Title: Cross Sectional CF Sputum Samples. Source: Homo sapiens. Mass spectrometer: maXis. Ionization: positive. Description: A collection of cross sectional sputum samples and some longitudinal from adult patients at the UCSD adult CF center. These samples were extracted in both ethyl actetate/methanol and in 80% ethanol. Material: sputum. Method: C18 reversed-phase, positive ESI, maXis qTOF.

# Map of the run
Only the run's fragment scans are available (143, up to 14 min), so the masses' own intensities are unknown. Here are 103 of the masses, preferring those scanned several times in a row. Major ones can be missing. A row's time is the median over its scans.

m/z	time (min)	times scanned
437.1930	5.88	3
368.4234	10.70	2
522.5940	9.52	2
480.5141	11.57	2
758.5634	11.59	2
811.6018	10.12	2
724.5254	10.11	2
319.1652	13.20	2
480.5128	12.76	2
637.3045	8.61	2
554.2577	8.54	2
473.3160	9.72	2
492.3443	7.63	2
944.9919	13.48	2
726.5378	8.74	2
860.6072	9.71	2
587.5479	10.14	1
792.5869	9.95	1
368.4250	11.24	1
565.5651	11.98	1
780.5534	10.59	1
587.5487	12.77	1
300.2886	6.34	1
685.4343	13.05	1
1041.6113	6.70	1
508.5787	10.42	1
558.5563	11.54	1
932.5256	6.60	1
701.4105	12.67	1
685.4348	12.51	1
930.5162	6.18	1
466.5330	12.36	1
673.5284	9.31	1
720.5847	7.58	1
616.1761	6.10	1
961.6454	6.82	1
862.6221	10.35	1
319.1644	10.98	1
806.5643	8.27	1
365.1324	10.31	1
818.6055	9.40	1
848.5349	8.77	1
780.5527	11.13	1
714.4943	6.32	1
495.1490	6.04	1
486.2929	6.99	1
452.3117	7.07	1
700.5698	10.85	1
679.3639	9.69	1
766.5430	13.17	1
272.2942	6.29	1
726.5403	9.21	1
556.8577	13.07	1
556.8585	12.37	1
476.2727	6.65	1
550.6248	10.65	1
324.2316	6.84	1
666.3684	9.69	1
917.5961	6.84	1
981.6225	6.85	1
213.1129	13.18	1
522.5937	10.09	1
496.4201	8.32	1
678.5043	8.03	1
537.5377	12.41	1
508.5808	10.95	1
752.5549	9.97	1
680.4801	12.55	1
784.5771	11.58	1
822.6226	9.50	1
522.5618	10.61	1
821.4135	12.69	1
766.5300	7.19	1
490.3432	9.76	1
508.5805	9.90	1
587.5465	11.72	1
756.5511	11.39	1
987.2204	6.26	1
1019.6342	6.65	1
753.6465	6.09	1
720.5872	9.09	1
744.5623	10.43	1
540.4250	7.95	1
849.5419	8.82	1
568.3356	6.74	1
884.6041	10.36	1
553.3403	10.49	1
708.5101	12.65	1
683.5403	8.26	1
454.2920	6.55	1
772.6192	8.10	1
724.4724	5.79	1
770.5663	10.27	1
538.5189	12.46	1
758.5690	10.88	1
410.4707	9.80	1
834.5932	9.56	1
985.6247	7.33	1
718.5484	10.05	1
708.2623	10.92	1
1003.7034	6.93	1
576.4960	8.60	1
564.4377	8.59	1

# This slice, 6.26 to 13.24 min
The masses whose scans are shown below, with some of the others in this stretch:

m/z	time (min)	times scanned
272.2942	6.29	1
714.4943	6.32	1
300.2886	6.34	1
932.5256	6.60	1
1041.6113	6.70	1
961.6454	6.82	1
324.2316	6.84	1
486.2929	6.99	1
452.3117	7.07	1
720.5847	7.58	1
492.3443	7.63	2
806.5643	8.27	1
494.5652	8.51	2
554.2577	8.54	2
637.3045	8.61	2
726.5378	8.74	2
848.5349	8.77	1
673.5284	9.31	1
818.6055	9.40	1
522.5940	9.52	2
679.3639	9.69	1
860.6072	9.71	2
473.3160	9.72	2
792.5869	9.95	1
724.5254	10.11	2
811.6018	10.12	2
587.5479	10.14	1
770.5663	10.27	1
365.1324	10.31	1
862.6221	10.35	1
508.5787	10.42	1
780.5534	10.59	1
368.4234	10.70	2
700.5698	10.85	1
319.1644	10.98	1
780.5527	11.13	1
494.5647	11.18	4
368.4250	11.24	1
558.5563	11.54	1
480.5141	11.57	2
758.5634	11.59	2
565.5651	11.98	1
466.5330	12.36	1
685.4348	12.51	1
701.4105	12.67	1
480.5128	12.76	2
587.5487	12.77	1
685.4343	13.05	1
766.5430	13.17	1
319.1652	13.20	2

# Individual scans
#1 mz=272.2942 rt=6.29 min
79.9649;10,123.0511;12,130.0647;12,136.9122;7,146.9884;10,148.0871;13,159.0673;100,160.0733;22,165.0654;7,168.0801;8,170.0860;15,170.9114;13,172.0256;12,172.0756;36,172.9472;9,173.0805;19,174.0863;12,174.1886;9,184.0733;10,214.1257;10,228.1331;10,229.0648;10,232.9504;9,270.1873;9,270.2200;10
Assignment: No formula scored well. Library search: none.

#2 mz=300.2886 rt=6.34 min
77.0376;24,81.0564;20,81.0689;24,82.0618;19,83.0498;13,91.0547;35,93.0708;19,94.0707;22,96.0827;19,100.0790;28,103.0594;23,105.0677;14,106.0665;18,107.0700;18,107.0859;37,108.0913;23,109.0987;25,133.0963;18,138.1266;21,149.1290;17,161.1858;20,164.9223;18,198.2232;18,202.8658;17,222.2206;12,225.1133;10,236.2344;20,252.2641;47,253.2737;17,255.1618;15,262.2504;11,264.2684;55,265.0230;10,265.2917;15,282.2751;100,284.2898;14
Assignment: Composition C18H38NO2+; not identified further. Much of the strong signal is not assigned to this ion.

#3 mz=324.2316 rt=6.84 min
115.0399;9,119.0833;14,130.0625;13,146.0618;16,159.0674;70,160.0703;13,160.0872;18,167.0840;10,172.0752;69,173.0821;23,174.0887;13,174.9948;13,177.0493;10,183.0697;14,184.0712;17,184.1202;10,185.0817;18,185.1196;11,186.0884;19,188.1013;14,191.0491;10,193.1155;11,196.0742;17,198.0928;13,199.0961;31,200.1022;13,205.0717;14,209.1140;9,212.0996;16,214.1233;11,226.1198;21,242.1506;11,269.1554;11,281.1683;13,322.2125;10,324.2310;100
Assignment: Tentative composition C22H30NO+.

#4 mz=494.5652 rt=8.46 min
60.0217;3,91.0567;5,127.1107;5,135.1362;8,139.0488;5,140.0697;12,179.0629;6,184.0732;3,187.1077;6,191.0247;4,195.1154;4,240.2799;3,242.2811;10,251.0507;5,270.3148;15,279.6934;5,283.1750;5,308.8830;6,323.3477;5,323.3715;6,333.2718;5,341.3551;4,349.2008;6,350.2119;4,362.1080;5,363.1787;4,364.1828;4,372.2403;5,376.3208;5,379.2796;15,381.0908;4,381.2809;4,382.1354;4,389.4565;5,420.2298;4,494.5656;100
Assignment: Tentative composition C34H72N+.

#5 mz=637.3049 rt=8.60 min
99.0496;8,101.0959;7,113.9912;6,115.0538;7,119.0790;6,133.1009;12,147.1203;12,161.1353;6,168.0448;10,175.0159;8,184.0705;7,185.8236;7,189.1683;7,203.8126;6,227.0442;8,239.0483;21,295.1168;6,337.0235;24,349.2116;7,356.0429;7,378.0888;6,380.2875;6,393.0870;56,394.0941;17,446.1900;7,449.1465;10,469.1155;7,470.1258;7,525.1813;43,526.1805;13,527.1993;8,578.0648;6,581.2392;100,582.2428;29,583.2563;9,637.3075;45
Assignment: Tentative composition C33H51O8P2+.
Candidates for C33H50O8P2 [M+H]+, with the chance of each: CC(C)(C)c1ccc(OP2(=O)OCC3(CO2)COP(=O)(Oc2ccc(C(C)(C)C)cc2C(C)(C)C)OC3)c(C(C)(C)C)c1 0.47 | something else 0.53
Assigned peaks: 101.0959 = C6H13O+ | 115.0538 = C9H7+ | 133.1009 = C10H13+ | 175.0159 = C6H8O4P+ | 349.2116 = C17H34O5P+ | 393.0870 = C15H23O8P2+ | 394.0941 = C15H24O8P2+• | 449.1465 = C19H31O8P2+ | 469.1155 = C21H27O8P2+ | 525.1813 = C25H35O8P2+ | 527.1993 = C25H37O8P2+ | 581.2392 = C29H43O8P2+ loss of C4H8 | 583.2563 = C29H45O8P2+ loss of C4H6 | 637.3075 = precursor

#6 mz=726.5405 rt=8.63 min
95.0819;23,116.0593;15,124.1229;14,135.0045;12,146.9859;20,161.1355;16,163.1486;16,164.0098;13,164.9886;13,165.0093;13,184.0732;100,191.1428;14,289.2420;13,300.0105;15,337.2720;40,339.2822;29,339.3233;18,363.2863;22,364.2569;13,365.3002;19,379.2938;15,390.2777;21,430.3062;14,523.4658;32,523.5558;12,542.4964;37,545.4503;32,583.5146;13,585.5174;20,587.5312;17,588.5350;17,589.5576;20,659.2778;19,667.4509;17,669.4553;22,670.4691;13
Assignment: Tentative composition C41H77NO7P+. This scan alone may not settle the call.
Assigned peaks: 163.1486 = C12H19+ | 164.0098 = C4H7NO4P+ | 191.1428 = C13H19O+ | 289.2420 = C19H31NO+• | 337.2720 = C21H37O3+ | 339.3233 = C22H43O2+ | 430.3062 = C23H45NO4P+ | 588.5350 = C38H70NO3+ | 589.5576 = C39H73O3+

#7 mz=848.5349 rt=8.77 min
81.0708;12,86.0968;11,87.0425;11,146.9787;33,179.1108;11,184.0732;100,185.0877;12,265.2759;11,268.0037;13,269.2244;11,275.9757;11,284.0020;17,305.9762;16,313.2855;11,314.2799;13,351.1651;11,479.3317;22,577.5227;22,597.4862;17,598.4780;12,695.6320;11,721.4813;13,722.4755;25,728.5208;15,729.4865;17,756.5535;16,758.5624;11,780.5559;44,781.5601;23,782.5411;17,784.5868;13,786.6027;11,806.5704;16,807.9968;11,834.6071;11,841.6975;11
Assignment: By mass alone: 86.0968 C5H12N+, 81.0708 C6H9+. No formula scored well. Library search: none.

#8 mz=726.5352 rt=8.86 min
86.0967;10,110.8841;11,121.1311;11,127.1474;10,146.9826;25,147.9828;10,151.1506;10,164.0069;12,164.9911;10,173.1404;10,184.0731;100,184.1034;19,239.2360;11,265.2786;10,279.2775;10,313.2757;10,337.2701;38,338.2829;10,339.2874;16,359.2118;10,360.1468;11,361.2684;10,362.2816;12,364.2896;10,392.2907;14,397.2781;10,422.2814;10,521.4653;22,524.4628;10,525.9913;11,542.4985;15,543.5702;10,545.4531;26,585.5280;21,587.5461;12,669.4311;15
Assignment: By mass alone: 127.1474 C9H19+, 86.0967 C5H12N+. No formula scored well. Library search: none.

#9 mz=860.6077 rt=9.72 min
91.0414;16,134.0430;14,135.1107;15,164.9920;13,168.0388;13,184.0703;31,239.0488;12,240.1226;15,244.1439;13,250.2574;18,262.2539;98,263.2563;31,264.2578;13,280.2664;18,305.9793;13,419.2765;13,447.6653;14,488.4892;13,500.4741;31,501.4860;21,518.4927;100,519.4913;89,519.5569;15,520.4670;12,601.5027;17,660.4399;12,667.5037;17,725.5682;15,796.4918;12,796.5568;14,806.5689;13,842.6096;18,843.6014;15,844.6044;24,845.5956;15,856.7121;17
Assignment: No formula scored well. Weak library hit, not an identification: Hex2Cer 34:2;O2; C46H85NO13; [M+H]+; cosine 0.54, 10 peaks.

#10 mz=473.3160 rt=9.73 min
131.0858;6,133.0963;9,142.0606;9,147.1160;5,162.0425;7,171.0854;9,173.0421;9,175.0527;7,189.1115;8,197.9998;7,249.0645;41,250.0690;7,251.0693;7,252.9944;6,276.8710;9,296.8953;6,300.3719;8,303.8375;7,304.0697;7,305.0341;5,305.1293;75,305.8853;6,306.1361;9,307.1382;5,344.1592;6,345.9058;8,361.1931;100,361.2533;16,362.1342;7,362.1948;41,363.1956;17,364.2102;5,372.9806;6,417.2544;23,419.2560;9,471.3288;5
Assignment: Tentative composition C31H41N2O2+. Another ion of the same compound would help confirm this.
Assigned peaks: 131.0858 = C10H11+ | 133.0963 = C5H13N2O2+ | 147.1160 = C11H15+ | 249.0645 = C15H9N2O2+ | 305.1293 = C19H17N2O2+ | 361.1931 = C23H25N2O2+ | 361.2533 = C26H33O+ | 417.2544 = C27H33N2O2+ loss of C4H8

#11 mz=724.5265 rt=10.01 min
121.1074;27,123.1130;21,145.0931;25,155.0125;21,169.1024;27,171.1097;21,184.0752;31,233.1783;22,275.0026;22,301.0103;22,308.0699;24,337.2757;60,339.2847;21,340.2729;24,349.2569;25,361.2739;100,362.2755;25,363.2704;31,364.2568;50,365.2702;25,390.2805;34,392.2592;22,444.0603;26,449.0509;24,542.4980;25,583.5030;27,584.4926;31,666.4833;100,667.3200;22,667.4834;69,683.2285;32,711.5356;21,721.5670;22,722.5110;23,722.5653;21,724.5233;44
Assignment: Tentative composition C41H75NO7P+.

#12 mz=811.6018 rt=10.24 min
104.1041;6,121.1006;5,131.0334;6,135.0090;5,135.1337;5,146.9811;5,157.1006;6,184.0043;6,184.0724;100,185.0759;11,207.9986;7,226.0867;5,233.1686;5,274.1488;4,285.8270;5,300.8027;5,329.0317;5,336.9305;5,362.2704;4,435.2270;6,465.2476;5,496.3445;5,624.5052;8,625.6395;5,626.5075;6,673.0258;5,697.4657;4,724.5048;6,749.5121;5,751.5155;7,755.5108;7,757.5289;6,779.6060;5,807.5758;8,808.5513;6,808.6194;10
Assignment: A weak lead: PC 38:4, C46H84NO8P, [M+H]+. The selected precursor is its M+1 isotope peak.

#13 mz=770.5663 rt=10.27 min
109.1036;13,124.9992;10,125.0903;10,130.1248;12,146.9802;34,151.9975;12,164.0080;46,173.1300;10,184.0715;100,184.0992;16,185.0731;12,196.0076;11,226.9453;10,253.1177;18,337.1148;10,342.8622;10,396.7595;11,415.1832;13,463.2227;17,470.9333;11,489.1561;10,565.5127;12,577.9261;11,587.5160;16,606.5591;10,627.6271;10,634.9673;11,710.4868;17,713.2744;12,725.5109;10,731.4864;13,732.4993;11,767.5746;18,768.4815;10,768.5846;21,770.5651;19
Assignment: Tentative composition C43H81NO8P+.

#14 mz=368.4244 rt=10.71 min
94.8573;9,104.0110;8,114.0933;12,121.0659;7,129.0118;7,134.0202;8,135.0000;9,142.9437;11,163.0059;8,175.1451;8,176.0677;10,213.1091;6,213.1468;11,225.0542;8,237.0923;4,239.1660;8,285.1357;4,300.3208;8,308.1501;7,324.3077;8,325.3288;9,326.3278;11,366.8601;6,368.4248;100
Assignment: Tentative composition C25H54N+.

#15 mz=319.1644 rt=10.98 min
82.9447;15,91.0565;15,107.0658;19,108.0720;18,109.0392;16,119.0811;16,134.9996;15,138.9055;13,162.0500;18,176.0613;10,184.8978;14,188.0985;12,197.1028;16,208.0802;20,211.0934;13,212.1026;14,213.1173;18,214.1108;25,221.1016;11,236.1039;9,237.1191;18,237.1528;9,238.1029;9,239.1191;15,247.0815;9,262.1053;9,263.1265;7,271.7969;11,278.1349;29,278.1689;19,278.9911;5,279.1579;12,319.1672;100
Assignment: By mass alone: 119.0811 C4H11N2O2+, 109.0392 C5H5N2O+. No formula scored well. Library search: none.

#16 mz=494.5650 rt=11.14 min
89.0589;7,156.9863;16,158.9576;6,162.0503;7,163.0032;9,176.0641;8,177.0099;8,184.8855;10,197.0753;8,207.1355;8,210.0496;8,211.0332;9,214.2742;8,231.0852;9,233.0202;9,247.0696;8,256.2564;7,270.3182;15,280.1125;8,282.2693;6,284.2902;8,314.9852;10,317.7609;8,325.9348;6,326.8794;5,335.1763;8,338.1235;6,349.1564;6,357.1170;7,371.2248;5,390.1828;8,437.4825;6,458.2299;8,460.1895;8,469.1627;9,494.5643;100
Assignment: Tentative composition C34H72N+.

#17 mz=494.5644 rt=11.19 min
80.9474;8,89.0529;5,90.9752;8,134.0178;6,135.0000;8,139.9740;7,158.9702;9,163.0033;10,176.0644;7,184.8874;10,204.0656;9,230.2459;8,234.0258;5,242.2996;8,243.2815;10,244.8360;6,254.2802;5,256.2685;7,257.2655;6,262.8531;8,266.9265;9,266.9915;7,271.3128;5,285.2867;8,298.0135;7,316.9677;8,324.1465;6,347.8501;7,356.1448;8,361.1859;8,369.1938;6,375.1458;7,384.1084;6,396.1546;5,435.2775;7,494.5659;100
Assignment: Tentative composition C34H72N+. This scan alone may not settle the call.

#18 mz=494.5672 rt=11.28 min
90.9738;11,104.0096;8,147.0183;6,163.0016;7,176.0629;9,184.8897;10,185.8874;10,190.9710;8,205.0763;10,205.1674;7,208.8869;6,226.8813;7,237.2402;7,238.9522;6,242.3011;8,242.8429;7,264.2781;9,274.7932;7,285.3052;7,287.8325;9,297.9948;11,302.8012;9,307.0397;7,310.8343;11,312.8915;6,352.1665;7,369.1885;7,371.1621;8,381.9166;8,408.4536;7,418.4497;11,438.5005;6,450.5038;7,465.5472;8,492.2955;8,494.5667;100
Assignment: Tentative composition C34H72N+. This scan alone may not settle the call.

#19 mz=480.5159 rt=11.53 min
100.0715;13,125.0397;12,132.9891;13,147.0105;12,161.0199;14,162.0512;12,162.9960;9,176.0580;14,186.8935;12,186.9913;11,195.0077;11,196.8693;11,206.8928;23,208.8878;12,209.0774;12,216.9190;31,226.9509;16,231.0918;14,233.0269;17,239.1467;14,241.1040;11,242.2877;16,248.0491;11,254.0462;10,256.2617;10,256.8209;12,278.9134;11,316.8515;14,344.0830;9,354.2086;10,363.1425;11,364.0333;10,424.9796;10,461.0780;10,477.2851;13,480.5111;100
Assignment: Tentative composition C32H66NO+. This scan alone may not settle the call. Much of the strong signal is not assigned to this ion.

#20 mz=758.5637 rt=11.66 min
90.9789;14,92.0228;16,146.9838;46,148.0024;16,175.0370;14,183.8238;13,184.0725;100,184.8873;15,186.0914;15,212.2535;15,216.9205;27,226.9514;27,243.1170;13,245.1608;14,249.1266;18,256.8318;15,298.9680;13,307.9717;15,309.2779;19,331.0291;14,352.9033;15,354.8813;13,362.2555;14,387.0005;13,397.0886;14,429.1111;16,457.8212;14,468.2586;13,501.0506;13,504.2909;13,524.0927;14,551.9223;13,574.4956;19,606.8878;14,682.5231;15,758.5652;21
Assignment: Tentative composition C42H81NO8P+. This scan alone may not settle the call.

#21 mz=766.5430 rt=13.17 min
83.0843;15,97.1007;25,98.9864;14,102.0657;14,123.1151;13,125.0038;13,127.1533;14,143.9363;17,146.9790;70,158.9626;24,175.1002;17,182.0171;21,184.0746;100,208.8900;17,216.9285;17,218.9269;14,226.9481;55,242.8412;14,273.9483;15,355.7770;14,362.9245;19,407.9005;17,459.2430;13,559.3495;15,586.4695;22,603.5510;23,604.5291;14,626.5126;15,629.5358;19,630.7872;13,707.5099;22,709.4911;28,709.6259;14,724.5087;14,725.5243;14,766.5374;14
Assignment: By mass alone: 102.0657 C3H8N3O+, 97.1007 C7H13+. No formula scored well. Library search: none.

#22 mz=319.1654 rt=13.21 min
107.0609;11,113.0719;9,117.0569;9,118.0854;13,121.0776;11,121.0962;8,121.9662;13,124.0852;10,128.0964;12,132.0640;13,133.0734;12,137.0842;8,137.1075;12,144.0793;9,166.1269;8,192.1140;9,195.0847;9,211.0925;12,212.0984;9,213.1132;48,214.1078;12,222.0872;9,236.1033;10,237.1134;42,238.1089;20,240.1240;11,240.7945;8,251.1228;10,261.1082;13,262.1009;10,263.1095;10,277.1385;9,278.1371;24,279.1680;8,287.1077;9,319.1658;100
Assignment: By mass alone: 137.1075 C8H13N2+, 121.0962 C4H13N2O2+, 118.0854 C5H12NO2+, 113.0719 C5H9N2O+. Candidate ion formulas, none certain: C17H23N2O4+, score 0.26. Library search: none.

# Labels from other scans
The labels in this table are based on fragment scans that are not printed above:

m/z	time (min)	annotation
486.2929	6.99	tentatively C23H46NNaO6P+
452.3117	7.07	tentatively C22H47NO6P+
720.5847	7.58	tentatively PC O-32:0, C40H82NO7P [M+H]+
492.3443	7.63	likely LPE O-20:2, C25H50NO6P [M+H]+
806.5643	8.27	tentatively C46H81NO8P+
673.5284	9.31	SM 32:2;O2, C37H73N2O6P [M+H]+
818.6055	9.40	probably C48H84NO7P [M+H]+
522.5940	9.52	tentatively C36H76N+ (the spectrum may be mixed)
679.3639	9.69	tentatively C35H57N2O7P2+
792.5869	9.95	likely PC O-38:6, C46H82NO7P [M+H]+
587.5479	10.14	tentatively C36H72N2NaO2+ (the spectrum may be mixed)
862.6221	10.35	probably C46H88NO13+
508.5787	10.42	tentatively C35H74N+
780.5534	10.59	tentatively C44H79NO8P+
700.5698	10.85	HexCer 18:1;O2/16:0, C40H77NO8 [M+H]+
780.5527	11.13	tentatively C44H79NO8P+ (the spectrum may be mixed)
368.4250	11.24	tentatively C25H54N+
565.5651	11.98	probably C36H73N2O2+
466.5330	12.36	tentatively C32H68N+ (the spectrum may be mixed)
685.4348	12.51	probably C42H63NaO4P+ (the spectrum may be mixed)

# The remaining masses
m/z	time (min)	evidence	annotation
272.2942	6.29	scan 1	unassigned
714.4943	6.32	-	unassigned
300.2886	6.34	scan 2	probably C18H38NO2+ (the spectrum may be mixed)
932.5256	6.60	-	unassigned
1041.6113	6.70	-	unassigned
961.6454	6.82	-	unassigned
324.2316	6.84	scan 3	tentatively C22H30NO+
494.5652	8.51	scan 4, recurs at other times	tentatively C34H72N+ (perhaps background, or a peak's tail)
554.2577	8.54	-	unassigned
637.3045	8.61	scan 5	tentatively C33H51O8P2+
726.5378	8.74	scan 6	tentatively C41H77NO7P+
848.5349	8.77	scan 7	unassigned
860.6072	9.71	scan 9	unassigned
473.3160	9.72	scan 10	tentatively C31H41N2O2+
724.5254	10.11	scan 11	tentatively C41H75NO7P+
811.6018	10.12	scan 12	perhaps an isotope peak of C46H85NO8P+
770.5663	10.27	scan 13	tentatively C43H81NO8P+
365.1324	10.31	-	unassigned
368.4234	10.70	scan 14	tentatively C25H54N+
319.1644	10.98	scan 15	unassigned
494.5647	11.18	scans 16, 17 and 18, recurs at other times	tentatively C34H72N+ (perhaps background, or a peak's tail)
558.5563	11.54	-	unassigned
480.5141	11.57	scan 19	tentatively C32H66NO+ (the spectrum may be mixed)
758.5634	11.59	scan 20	tentatively C42H81NO8P+
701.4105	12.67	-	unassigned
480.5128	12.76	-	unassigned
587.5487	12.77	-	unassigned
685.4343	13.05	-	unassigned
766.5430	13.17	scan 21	unassigned
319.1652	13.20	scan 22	unassigned